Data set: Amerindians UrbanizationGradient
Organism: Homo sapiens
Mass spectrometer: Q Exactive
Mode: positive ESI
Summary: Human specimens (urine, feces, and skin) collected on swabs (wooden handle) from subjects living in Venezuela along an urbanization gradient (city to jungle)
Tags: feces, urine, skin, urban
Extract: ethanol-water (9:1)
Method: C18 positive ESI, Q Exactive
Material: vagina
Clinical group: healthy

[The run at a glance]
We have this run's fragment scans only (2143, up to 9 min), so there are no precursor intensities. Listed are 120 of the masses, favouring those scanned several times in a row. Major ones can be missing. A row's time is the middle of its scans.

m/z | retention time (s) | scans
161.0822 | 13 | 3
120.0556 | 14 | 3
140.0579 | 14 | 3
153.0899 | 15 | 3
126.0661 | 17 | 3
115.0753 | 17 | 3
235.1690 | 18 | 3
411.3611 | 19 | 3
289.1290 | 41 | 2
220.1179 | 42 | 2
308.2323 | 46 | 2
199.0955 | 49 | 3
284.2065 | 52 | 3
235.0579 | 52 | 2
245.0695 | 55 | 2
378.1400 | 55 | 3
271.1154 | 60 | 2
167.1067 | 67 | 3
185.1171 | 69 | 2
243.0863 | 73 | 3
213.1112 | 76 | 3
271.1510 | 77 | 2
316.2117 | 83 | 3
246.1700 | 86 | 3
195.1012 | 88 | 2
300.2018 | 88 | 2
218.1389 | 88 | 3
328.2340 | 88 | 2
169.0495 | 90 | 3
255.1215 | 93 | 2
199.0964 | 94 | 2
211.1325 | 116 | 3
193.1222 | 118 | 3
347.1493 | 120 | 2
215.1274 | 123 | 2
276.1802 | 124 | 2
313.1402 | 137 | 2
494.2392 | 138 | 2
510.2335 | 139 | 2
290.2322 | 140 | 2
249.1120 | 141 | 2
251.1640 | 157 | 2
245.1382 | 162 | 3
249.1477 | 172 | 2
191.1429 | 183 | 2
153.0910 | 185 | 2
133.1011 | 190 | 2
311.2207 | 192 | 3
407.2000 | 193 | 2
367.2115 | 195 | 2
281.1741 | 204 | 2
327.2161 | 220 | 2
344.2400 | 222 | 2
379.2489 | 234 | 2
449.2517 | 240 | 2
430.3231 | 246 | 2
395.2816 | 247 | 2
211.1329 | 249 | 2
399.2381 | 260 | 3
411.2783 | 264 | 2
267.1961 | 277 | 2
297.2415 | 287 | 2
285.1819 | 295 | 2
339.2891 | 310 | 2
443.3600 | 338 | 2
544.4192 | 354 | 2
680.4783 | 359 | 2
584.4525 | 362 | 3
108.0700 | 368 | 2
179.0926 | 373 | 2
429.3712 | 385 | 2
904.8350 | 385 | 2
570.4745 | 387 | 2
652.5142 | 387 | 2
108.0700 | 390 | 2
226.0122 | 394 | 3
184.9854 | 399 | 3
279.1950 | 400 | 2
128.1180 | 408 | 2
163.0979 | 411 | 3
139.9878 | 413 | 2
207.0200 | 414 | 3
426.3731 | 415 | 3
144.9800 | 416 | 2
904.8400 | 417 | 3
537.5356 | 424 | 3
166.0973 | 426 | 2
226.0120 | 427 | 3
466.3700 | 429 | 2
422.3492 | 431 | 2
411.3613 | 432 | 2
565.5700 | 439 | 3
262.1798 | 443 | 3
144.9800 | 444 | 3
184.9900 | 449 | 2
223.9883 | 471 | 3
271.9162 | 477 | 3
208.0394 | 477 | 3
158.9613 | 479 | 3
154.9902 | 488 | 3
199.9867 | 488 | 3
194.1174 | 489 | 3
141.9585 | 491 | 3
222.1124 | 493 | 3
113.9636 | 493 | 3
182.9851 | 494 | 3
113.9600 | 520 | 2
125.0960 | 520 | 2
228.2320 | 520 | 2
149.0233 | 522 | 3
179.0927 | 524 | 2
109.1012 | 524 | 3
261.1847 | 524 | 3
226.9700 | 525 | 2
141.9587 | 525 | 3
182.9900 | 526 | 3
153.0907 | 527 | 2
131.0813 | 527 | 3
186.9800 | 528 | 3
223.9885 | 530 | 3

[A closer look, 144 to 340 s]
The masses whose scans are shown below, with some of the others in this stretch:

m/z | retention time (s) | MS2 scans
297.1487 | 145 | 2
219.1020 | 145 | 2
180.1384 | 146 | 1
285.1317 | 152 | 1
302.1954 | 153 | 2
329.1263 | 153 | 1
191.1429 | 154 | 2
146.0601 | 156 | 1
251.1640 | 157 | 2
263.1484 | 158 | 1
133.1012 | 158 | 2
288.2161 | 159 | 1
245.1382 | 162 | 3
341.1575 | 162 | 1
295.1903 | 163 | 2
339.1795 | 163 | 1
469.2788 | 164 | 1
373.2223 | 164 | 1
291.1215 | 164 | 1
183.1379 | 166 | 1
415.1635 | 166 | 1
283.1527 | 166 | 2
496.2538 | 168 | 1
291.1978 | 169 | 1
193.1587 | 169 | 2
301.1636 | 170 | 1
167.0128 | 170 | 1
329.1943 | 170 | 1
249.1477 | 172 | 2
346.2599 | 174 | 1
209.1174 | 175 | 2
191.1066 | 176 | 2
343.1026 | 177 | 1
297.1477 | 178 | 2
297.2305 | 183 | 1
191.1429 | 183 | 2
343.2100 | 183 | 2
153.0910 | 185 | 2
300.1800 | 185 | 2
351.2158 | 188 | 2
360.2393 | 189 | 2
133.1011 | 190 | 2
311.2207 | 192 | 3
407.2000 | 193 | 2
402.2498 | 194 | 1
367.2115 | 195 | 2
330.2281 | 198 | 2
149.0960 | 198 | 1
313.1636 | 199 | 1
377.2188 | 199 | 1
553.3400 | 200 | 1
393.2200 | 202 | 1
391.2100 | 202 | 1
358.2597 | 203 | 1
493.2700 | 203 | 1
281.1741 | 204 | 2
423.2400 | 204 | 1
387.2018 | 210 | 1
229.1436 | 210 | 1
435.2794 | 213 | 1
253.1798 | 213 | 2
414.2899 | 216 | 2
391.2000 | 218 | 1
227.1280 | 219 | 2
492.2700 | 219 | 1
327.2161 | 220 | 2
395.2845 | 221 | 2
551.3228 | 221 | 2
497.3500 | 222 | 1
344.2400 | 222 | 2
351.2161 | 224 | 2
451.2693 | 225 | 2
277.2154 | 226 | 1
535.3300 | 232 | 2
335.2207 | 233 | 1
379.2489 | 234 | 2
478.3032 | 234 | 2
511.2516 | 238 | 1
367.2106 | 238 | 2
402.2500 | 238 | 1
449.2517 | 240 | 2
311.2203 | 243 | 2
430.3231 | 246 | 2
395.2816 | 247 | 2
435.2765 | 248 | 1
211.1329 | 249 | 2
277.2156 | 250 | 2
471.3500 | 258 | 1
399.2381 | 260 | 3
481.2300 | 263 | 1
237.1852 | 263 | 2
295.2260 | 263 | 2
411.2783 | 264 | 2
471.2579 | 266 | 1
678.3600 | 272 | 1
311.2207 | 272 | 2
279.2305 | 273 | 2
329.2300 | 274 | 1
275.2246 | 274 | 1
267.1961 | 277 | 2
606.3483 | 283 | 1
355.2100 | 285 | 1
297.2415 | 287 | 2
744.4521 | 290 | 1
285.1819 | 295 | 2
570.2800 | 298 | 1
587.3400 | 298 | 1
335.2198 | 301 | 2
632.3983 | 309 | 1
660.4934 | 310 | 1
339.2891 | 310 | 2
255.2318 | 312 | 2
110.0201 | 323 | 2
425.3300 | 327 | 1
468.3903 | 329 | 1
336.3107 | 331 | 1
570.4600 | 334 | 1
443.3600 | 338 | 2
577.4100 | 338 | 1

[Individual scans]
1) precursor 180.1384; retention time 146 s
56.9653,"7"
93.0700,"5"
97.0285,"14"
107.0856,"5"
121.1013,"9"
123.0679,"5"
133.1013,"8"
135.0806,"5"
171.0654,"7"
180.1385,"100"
The ion is C11H18NO+. (p = 0.94).
Assigned peaks:
180.1385 precursor
107.0856 C8H11+
93.0700 C7H9+

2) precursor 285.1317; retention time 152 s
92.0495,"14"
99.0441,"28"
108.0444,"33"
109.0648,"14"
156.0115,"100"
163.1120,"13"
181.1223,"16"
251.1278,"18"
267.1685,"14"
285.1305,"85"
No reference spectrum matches. No formula scored well. Fragments with one fitting formula: 163.1120 C11H15O+, 92.0495 C6H6N+.

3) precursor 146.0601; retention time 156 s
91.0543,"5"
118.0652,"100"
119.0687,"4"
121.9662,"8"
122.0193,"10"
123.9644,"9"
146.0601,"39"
The ion is C9H8NO+. A better scan would help confirm this. (p = 0.98).
Assigned peaks:
146.0601 precursor
118.0652 C8H8N+
91.0543 C7H7+

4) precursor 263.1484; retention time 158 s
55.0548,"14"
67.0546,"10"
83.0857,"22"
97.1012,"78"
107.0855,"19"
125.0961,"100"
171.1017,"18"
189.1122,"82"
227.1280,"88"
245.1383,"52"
Likely the lipid MG 9:1;O2 (C12H22O6, [M+H]+). (p = 0.78).
Assigned peaks:
245.1383 C12H21O5+
227.1280 C12H19O4+
189.1122 C9H17O4+
171.1017 C9H15O3+
107.0855 C8H11+
97.1012 C7H13+
83.0857 C6H11+
67.0546 C5H7+
55.0548 C4H7+

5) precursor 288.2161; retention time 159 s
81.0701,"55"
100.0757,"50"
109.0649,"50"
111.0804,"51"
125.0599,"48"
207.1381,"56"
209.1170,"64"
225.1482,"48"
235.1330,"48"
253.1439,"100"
Tentative composition C15H30NO4+. A better scan would help confirm this. (p = 0.75).
Assigned peaks:
225.1482 C13H21O3+
207.1381 C13H19O2+
125.0599 C7H9O2+
111.0804 C7H11O+
109.0649 C7H9O+
81.0701 C6H9+

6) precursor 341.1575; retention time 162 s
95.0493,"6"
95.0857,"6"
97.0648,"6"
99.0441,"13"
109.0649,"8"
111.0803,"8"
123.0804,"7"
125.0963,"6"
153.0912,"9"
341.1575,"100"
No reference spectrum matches. No formula scored well. Fragments with one fitting formula: 95.0857 C7H11+.

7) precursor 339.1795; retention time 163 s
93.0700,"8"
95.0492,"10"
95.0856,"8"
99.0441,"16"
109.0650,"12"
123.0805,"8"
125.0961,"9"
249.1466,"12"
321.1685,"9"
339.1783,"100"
The ion is C18H27O6+. A better scan would help confirm this. (p = 0.97).
Assigned peaks:
339.1783 precursor
321.1685 C18H25O5+
109.0650 C7H9O+
99.0441 C5H7O2+
95.0856 C7H11+
95.0492 C6H7O+
93.0700 C7H9+

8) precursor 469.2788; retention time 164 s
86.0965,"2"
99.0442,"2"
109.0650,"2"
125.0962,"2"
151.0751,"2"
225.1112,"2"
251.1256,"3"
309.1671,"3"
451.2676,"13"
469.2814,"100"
Tentative composition C24H38N4NaO4+. Another ion of the same compound would help confirm this. (p = 0.52).
Assigned peaks:
469.2814 precursor
451.2676 C24H36N4NaO3+
309.1671 C16H22N4NaO+
151.0751 C9H11O2+
109.0650 C7H9O+
99.0442 C5H7O2+
86.0965 C5H12N+

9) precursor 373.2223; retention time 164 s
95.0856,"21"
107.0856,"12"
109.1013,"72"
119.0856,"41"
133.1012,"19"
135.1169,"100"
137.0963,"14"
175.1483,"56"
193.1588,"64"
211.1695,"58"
Likely formula C19H32O7 ([M+H]+, ion C19H33O7+). (p = 0.98). Likely class: Fatty Acyls.
Chance of each structure for C19H32O7 [M+H]+:
CC1=CC(=O)CC(C)(C)C1CCC(C)OC1OC(CO)C(O)C(O)C1O, p=0.12
something else, p=0.88
Assigned peaks:
211.1695 C13H23O2+
193.1588 C13H21O+
175.1483 C13H19+
137.0963 C9H13O+
135.1169 C10H15+
119.0856 C9H11+
109.1013 C8H13+
107.0856 C8H11+
95.0856 C7H11+

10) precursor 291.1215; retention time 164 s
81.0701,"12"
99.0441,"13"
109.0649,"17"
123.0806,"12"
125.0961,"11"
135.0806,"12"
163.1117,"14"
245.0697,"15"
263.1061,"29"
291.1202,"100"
Tentative composition C14H20NaO5+. A better scan would help confirm this. (p = 0.72).
Assigned peaks:
291.1202 precursor
163.1117 C11H15O+
109.0649 C7H9O+
99.0441 C5H7O2+
81.0701 C6H9+

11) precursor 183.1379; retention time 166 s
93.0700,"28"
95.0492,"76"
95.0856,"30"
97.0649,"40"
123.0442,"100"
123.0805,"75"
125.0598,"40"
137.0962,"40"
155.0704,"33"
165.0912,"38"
Likely formula C11H18O2 ([M+H]+, ion C11H19O2+). (p = 0.76).
Assigned peaks:
137.0962 C9H13O+
125.0598 C7H9O2+
97.0649 C6H9O+
95.0856 C7H11+
95.0492 C6H7O+
93.0700 C7H9+

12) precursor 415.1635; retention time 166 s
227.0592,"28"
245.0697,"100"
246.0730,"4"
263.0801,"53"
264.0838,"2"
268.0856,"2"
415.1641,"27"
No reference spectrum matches. Ranked ion formulas (unconfirmed): C16H33O8P2+ 0.09.

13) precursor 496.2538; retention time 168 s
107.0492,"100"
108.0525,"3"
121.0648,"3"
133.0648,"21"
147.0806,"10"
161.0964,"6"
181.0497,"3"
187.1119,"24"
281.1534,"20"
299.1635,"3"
[M+NH4]+ of C25H34O9; a weak lead is OCC1OC(OC(CCc2ccc(O)cc2)CC(O)CCc2ccc(O)cc2)C(O)C(O)C1O or something close to it. (p = 0.52).
Assigned peaks:
187.1119 C13H15O+
161.0964 C11H13O+
147.0806 C10H11O+
133.0648 C9H9O+
107.0492 C7H7O+

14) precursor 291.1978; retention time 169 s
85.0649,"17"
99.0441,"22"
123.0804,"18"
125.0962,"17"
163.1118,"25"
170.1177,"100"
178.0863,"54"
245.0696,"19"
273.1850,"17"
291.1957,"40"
Tentative composition C18H27O3+. (p = 0.72).
Chance of each structure for C18H26O3 [M+H]+:
Inocoterone acetate, CCC1=C2CCC3(C)C(OC(C)=O)CCC3C2CCC1=O, p=0.06
CCC12CCC3=C(C)C(=O)CCC3C1CCC2OC(C)=O, p=0.04
something else, p=0.90
Assigned peaks:
291.1957 precursor
273.1850 C18H25O2+
163.1118 C11H15O+
99.0441 C5H7O2+
85.0649 C5H9O+

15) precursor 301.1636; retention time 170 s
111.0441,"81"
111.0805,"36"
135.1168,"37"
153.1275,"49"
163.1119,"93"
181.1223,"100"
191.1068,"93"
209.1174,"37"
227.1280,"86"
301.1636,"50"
Tentative composition C15H25O6+. (p = 0.88).
Assigned peaks:
301.1636 precursor
227.1280 C12H19O4+
209.1174 C12H17O3+
191.1068 C12H15O2+
181.1223 C11H17O2+
163.1119 C11H15O+
153.1275 C10H17O+
135.1168 C10H15+
111.0805 C7H11O+
111.0441 C6H7O2+

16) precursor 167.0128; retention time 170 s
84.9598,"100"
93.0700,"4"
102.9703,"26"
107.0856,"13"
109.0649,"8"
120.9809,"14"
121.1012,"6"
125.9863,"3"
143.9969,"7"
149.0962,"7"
Reads as inorganic or metal-containing ion. (p = 0.80)

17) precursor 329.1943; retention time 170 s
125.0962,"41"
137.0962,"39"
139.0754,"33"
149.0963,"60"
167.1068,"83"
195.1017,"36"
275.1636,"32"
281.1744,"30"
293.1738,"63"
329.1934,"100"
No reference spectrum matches. Ranked ion formulas (unconfirmed): C17H29O6+ 0.85. Under C17H29O6+: assigned product ions: 293.1738 C17H25O4+, 281.1744 C16H25O4+, 275.1636 C17H23O3+, 195.1017 C11H15O3+, 167.1068 C10H15O2+, 149.0963 C10H13O+, 139.0754 C8H11O2+, 137.0962 C9H13O+. Neutral losses: 2 H2O to 293.1738, 3 H2O to 275.1636.

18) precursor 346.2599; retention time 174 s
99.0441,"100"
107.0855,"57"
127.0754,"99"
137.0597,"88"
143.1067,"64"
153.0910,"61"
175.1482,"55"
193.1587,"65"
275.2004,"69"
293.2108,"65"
Likely formula C18H32O5 ([M+NH4]+, ion C18H36NO5+). (p = 0.88).
Assigned peaks:
293.2108 C18H29O3+
275.2004 C18H27O2+
175.1482 C13H19+
153.0910 C9H13O2+
143.1067 C8H15O2+
137.0597 C8H9O2+
127.0754 C7H11O2+
107.0855 C8H11+
99.0441 C5H7O2+

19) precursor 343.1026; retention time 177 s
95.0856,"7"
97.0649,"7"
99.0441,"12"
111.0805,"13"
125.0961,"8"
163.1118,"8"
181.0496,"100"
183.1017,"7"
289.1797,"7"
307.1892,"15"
Likely formula C15H18O9 ([M+H]+, ion C15H19O9+). (p = 0.73).
Assigned peaks:
183.1017 C10H15O3+
181.0496 C9H9O4+
163.1118 C11H15O+
111.0805 C7H11O+
99.0441 C5H7O2+
97.0649 C6H9O+
95.0856 C7H11+

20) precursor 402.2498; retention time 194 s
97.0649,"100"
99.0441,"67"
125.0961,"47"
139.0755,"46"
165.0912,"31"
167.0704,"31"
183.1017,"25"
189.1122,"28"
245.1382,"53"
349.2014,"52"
Likely formula C20H32O7 ([M+NH4]+, ion C20H36NO7+). (p = 0.85).
Assigned peaks:
349.2014 C20H29O5+
245.1382 C12H21O5+
189.1122 C9H17O4+
183.1017 C10H15O3+
167.0704 C9H11O3+
165.0912 C10H13O2+
139.0755 C8H11O2+
99.0441 C5H7O2+
97.0649 C6H9O+

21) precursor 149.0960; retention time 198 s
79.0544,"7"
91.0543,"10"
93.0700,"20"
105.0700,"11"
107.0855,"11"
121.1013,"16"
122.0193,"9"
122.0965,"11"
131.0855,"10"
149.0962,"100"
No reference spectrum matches. Ranked ion formulas (unconfirmed): C10H13O+ 0.92. Under C10H13O+: fragment formulas: 131.0855 C10H11+, 107.0855 C8H11+, 105.0700 C8H9+, 93.0700 C7H9+, 91.0543 C7H7+, 79.0544 C6H7+. Neutral losses: H2O to 131.0855, C2H2O to 107.0855.

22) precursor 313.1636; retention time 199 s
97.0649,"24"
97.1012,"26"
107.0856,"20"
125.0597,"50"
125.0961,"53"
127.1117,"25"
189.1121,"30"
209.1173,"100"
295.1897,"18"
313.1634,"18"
Tentative composition C16H25O6+. Possibly formed in the source. (p = 0.56).
Assigned peaks:
313.1634 precursor
209.1173 C12H17O3+
189.1121 C9H17O4+
127.1117 C8H15O+
125.0597 C7H9O2+
107.0856 C8H11+
97.1012 C7H13+
97.0649 C6H9O+

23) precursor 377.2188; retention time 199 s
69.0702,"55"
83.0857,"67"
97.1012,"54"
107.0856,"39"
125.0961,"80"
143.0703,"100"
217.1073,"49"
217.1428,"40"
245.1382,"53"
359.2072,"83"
Tentative composition C18H33O8+. Another ion of the same compound would help confirm this. (p = 0.83).
Assigned peaks:
359.2072 C18H31O7+
245.1382 C12H21O5+
217.1428 C11H21O4+
217.1073 C10H17O5+
143.0703 C7H11O3+
107.0856 C8H11+
97.1012 C7H13+
83.0857 C6H11+
69.0702 C5H9+

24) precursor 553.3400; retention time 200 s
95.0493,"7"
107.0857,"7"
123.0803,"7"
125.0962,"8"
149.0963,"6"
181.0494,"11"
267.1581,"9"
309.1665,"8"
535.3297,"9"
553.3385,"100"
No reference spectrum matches. No formula scored well. Neutral losses: H2O to 535.3297. Fragments with one fitting formula: 107.0857 C8H11+.

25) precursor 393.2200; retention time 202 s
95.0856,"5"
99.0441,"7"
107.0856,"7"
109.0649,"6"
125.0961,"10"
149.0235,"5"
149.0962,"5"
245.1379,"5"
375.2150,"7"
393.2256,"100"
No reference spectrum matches. No formula scored well. Fragments with one fitting formula: 107.0856 C8H11+, 95.0856 C7H11+.

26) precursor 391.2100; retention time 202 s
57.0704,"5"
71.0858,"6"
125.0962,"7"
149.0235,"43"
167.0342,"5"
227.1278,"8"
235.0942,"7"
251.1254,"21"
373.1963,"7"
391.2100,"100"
Likely formula C20H32O6 ([M+Na]+, ion C20H32NaO6+). (p = 0.75).
Assigned peaks:
391.2100 precursor
251.1254 C12H20NaO4+
235.0942 C11H16NaO4+
227.1278 C12H19O4+
167.0342 C8H7O4+
149.0235 C8H5O3+
71.0858 C5H11+
57.0704 C4H9+

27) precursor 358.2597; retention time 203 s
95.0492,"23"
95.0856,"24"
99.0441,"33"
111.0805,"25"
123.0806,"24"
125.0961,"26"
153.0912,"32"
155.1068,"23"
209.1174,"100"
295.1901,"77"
Likely formula C19H32O5 ([M+NH4]+, ion C19H36NO5+). A better scan would help confirm this. (p = 0.72).
Assigned peaks:
295.1901 C17H27O4+
155.1068 C9H15O2+
153.0912 C9H13O2+
111.0805 C7H11O+
99.0441 C5H7O2+
95.0856 C7H11+
95.0492 C6H7O+

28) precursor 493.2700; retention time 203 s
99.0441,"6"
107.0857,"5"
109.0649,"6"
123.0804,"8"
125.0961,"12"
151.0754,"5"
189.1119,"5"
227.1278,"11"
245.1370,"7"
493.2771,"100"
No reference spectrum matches. Ranked ion formulas (unconfirmed): C29H37N2O5+ 0.18. Fragments with one fitting formula: 107.0857 C8H11+.

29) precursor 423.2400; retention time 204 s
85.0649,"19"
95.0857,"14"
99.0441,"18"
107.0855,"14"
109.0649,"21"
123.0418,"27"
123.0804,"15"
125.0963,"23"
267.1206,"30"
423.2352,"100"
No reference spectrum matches. No formula scored well. Fragments with one fitting formula: 107.0855 C8H11+, 95.0857 C7H11+.

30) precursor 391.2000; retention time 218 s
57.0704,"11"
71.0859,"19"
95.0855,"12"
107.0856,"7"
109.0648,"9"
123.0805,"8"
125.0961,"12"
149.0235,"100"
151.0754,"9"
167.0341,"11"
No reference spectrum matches. No formula scored well. Fragments with one fitting formula: 107.0856 C8H11+, 95.0855 C7H11+, 71.0859 C5H11+, 57.0704 C4H9+.

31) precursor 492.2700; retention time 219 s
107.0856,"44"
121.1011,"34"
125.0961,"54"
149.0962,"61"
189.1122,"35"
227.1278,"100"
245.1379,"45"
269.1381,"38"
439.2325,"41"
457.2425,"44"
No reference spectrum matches. Ranked ion formulas (unconfirmed): C25H38N3O7+ 0.12. Fragments with one fitting formula: 107.0856 C8H11+.

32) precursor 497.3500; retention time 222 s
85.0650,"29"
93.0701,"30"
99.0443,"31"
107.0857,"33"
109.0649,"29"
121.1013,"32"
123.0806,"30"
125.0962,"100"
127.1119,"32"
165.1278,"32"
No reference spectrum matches. Ranked ion formulas (unconfirmed): C28H49O7+ 0.22. Fragments with one fitting formula: 165.1278 C11H17O+, 107.0857 C8H11+, 99.0443 C5H7O2+, 93.0701 C7H9+, 85.0650 C5H9O+.

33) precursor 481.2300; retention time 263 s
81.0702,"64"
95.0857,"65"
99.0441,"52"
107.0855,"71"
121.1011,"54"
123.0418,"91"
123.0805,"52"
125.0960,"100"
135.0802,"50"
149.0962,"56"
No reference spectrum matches. No formula scored well. Fragments with one fitting formula: 107.0855 C8H11+, 95.0857 C7H11+, 81.0702 C6H9+.

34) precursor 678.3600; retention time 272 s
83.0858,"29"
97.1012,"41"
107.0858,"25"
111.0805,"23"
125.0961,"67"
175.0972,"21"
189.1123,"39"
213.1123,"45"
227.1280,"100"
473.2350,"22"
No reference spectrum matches. No formula scored well. Fragments with one fitting formula: 107.0858 C8H11+, 97.1012 C7H13+, 83.0858 C6H11+.

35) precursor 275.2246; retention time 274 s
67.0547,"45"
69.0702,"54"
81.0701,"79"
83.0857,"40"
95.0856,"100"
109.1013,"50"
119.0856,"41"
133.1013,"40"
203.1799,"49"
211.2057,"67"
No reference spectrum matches. No formula scored well. Fragments with one fitting formula: 83.0857 C6H11+, 69.0702 C5H9+, 67.0547 C5H7+.

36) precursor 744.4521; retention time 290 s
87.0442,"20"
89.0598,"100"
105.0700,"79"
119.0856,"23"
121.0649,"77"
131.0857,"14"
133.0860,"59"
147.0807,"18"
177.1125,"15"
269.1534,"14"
Tentative composition C38H66NO13+. (p = 0.59).
Assigned peaks:
269.1534 C18H21O2+
177.1125 C8H17O4+
147.0807 C10H11O+
131.0857 C10H11+
121.0649 C8H9O+
119.0856 C9H11+
105.0700 C8H9+
89.0598 C4H9O2+
87.0442 C4H7O2+

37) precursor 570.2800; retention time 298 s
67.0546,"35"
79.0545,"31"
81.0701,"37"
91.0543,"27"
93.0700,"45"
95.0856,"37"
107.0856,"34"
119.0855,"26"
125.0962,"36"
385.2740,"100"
Likely the lipid LPS 22:6 (C28H44NO9P, [M+H]+). (p = 0.83).
Assigned peaks:
119.0855 C9H11+
107.0856 C8H11+
95.0856 C7H11+
93.0700 C7H9+
91.0543 C7H7+
81.0701 C6H9+
79.0545 C6H7+
67.0546 C5H7+

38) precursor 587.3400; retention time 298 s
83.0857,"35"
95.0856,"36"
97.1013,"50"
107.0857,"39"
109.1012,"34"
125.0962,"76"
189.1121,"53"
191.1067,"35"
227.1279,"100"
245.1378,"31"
Tentative composition C30H51O11+. Another ion of the same compound would help confirm this. (p = 0.78).
Assigned peaks:
245.1378 C12H21O5+
227.1279 C12H19O4+
191.1067 C12H15O2+
189.1121 C9H17O4+
109.1012 C8H13+
107.0857 C8H11+
97.1013 C7H13+
95.0856 C7H11+
83.0857 C6H11+

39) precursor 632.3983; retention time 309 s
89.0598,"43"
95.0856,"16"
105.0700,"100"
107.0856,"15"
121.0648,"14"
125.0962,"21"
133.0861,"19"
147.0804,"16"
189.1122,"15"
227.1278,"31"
Tentative composition C32H58NO11+.
Assigned peaks:
227.1278 C12H19O4+
189.1122 C9H17O4+
147.0804 C10H11O+
121.0648 C8H9O+
107.0856 C8H11+
105.0700 C8H9+
95.0856 C7H11+
89.0598 C4H9O2+

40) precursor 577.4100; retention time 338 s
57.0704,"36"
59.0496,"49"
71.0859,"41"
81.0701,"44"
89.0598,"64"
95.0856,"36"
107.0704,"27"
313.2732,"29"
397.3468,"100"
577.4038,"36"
Likely formula C34H56O7 ([M+H]+, ion C34H57O7+). (p = 0.80). Likely class: Steroids and steroid derivatives.
Assigned peaks:
577.4038 precursor
397.3468 C28H45O+
313.2732 C19H37O3+
107.0704 C4H11O3+
95.0856 C7H11+
81.0701 C6H9+
71.0859 C5H11+
59.0496 C3H7O+
57.0704 C4H9+

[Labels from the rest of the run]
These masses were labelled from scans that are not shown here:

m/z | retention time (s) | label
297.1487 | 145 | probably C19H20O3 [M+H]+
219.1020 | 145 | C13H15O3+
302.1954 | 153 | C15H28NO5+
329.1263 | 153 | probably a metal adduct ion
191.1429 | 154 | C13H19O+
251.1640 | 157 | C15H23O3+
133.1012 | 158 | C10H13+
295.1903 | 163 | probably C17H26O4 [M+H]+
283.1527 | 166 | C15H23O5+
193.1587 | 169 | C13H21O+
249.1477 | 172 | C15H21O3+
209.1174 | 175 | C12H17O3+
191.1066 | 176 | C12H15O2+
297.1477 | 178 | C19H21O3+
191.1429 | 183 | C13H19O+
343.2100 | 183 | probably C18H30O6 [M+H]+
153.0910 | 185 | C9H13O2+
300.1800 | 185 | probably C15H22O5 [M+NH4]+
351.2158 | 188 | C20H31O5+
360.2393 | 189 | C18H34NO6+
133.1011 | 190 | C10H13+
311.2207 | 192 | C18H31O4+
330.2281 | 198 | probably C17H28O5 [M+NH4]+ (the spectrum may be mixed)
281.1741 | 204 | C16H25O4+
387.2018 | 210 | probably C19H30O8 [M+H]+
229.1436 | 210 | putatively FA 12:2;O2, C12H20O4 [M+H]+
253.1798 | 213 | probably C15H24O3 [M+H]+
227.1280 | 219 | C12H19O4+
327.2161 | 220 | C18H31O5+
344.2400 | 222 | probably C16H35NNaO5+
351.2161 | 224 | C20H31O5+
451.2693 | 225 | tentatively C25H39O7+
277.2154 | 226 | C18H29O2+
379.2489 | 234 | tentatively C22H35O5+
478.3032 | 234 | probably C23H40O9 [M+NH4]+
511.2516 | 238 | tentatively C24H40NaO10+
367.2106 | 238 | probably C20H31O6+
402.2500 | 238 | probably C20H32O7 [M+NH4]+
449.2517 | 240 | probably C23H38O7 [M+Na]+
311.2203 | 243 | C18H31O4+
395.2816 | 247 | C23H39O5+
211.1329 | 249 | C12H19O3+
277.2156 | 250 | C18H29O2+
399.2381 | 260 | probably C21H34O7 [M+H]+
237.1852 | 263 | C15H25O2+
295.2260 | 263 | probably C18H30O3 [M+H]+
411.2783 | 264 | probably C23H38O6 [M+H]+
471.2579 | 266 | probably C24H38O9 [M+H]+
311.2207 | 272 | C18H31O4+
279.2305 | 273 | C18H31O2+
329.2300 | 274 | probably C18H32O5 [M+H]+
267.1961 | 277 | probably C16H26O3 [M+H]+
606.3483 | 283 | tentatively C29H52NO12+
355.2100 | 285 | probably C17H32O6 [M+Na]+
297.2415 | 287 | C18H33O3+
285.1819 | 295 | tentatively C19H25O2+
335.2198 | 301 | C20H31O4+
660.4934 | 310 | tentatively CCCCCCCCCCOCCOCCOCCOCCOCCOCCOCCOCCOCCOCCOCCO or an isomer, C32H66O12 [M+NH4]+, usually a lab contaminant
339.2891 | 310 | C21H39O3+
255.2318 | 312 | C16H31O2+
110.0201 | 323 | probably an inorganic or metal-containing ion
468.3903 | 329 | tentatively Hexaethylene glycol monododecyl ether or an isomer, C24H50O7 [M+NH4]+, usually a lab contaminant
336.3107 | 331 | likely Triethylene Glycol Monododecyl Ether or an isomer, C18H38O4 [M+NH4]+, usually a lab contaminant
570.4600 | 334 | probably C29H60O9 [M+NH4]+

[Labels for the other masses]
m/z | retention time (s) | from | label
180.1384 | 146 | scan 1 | C11H18NO+
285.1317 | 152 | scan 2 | unknown
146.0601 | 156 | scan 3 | probably C9H8NO+
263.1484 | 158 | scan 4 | likely MG 9:1;O2, C12H22O6 [M+H]+
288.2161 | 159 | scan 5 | tentatively C15H30NO4+
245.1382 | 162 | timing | probably [M+H-H2O]+ of the molecule that gives 263.1484 (likely MG 9:1;O2)
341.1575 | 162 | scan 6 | unknown
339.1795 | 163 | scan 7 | probably C18H27O6+
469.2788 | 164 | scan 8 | tentatively C24H38N4NaO4+
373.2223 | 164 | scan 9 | probably C19H32O7 [M+H]+
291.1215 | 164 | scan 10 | tentatively C14H20NaO5+
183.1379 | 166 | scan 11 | probably C11H18O2 [M+H]+
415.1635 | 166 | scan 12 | unknown
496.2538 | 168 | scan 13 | tentatively OCC1OC(OC(CCc2ccc(O)cc2)CC(O)CCc2ccc(O)cc2)C(O)C(O)C1O or an isomer, C25H34O9 [M+NH4]+
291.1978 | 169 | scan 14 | tentatively C18H27O3+
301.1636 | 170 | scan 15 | tentatively C15H25O6+
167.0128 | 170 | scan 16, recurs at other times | probably an inorganic or metal-containing ion (perhaps background, or a peak's tail)
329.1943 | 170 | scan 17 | unknown
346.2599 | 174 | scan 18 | probably C18H32O5 [M+NH4]+
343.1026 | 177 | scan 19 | probably C15H18O9 [M+H]+
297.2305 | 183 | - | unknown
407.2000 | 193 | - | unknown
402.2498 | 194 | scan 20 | probably C20H32O7 [M+NH4]+
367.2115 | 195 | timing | probably [M+H-H2O]+ of the molecule that gives 402.2498 (C20H32O7)
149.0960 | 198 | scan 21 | unknown
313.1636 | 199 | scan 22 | tentatively C16H25O6+
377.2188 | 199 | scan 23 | tentatively C18H33O8+
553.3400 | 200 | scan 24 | unknown
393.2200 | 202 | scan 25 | unknown
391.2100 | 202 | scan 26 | probably C20H32O6 [M+Na]+
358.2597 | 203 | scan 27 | probably C19H32O5 [M+NH4]+
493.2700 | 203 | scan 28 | unknown
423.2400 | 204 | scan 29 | unknown
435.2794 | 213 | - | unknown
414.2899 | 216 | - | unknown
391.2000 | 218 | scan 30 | unknown
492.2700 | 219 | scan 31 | unknown
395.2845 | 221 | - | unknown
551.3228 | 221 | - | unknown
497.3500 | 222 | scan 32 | unknown
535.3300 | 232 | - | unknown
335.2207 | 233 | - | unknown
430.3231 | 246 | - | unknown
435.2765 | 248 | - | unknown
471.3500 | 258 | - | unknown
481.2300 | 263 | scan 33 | unknown
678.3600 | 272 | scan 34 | unknown
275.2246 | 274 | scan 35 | unknown
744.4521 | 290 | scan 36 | tentatively C38H66NO13+
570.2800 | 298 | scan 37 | likely LPS 22:6, C28H44NO9P [M+H]+
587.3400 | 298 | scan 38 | tentatively C30H51O11+
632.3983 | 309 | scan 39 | tentatively C32H58NO11+
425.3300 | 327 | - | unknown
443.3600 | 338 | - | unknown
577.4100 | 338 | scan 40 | probably C34H56O7 [M+H]+

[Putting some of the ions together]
- At 158 s, 2 masses probably come from one molecule, likely MG 9:1;O2 (C12H22O6): 263.1484 [M+H]+ and 245.1382 [M+H-H2O]+.
- At 194 s, 2 masses probably come from one molecule, C20H32O7: 402.2498 [M+NH4]+ and 367.2115 [M+H-H2O]+.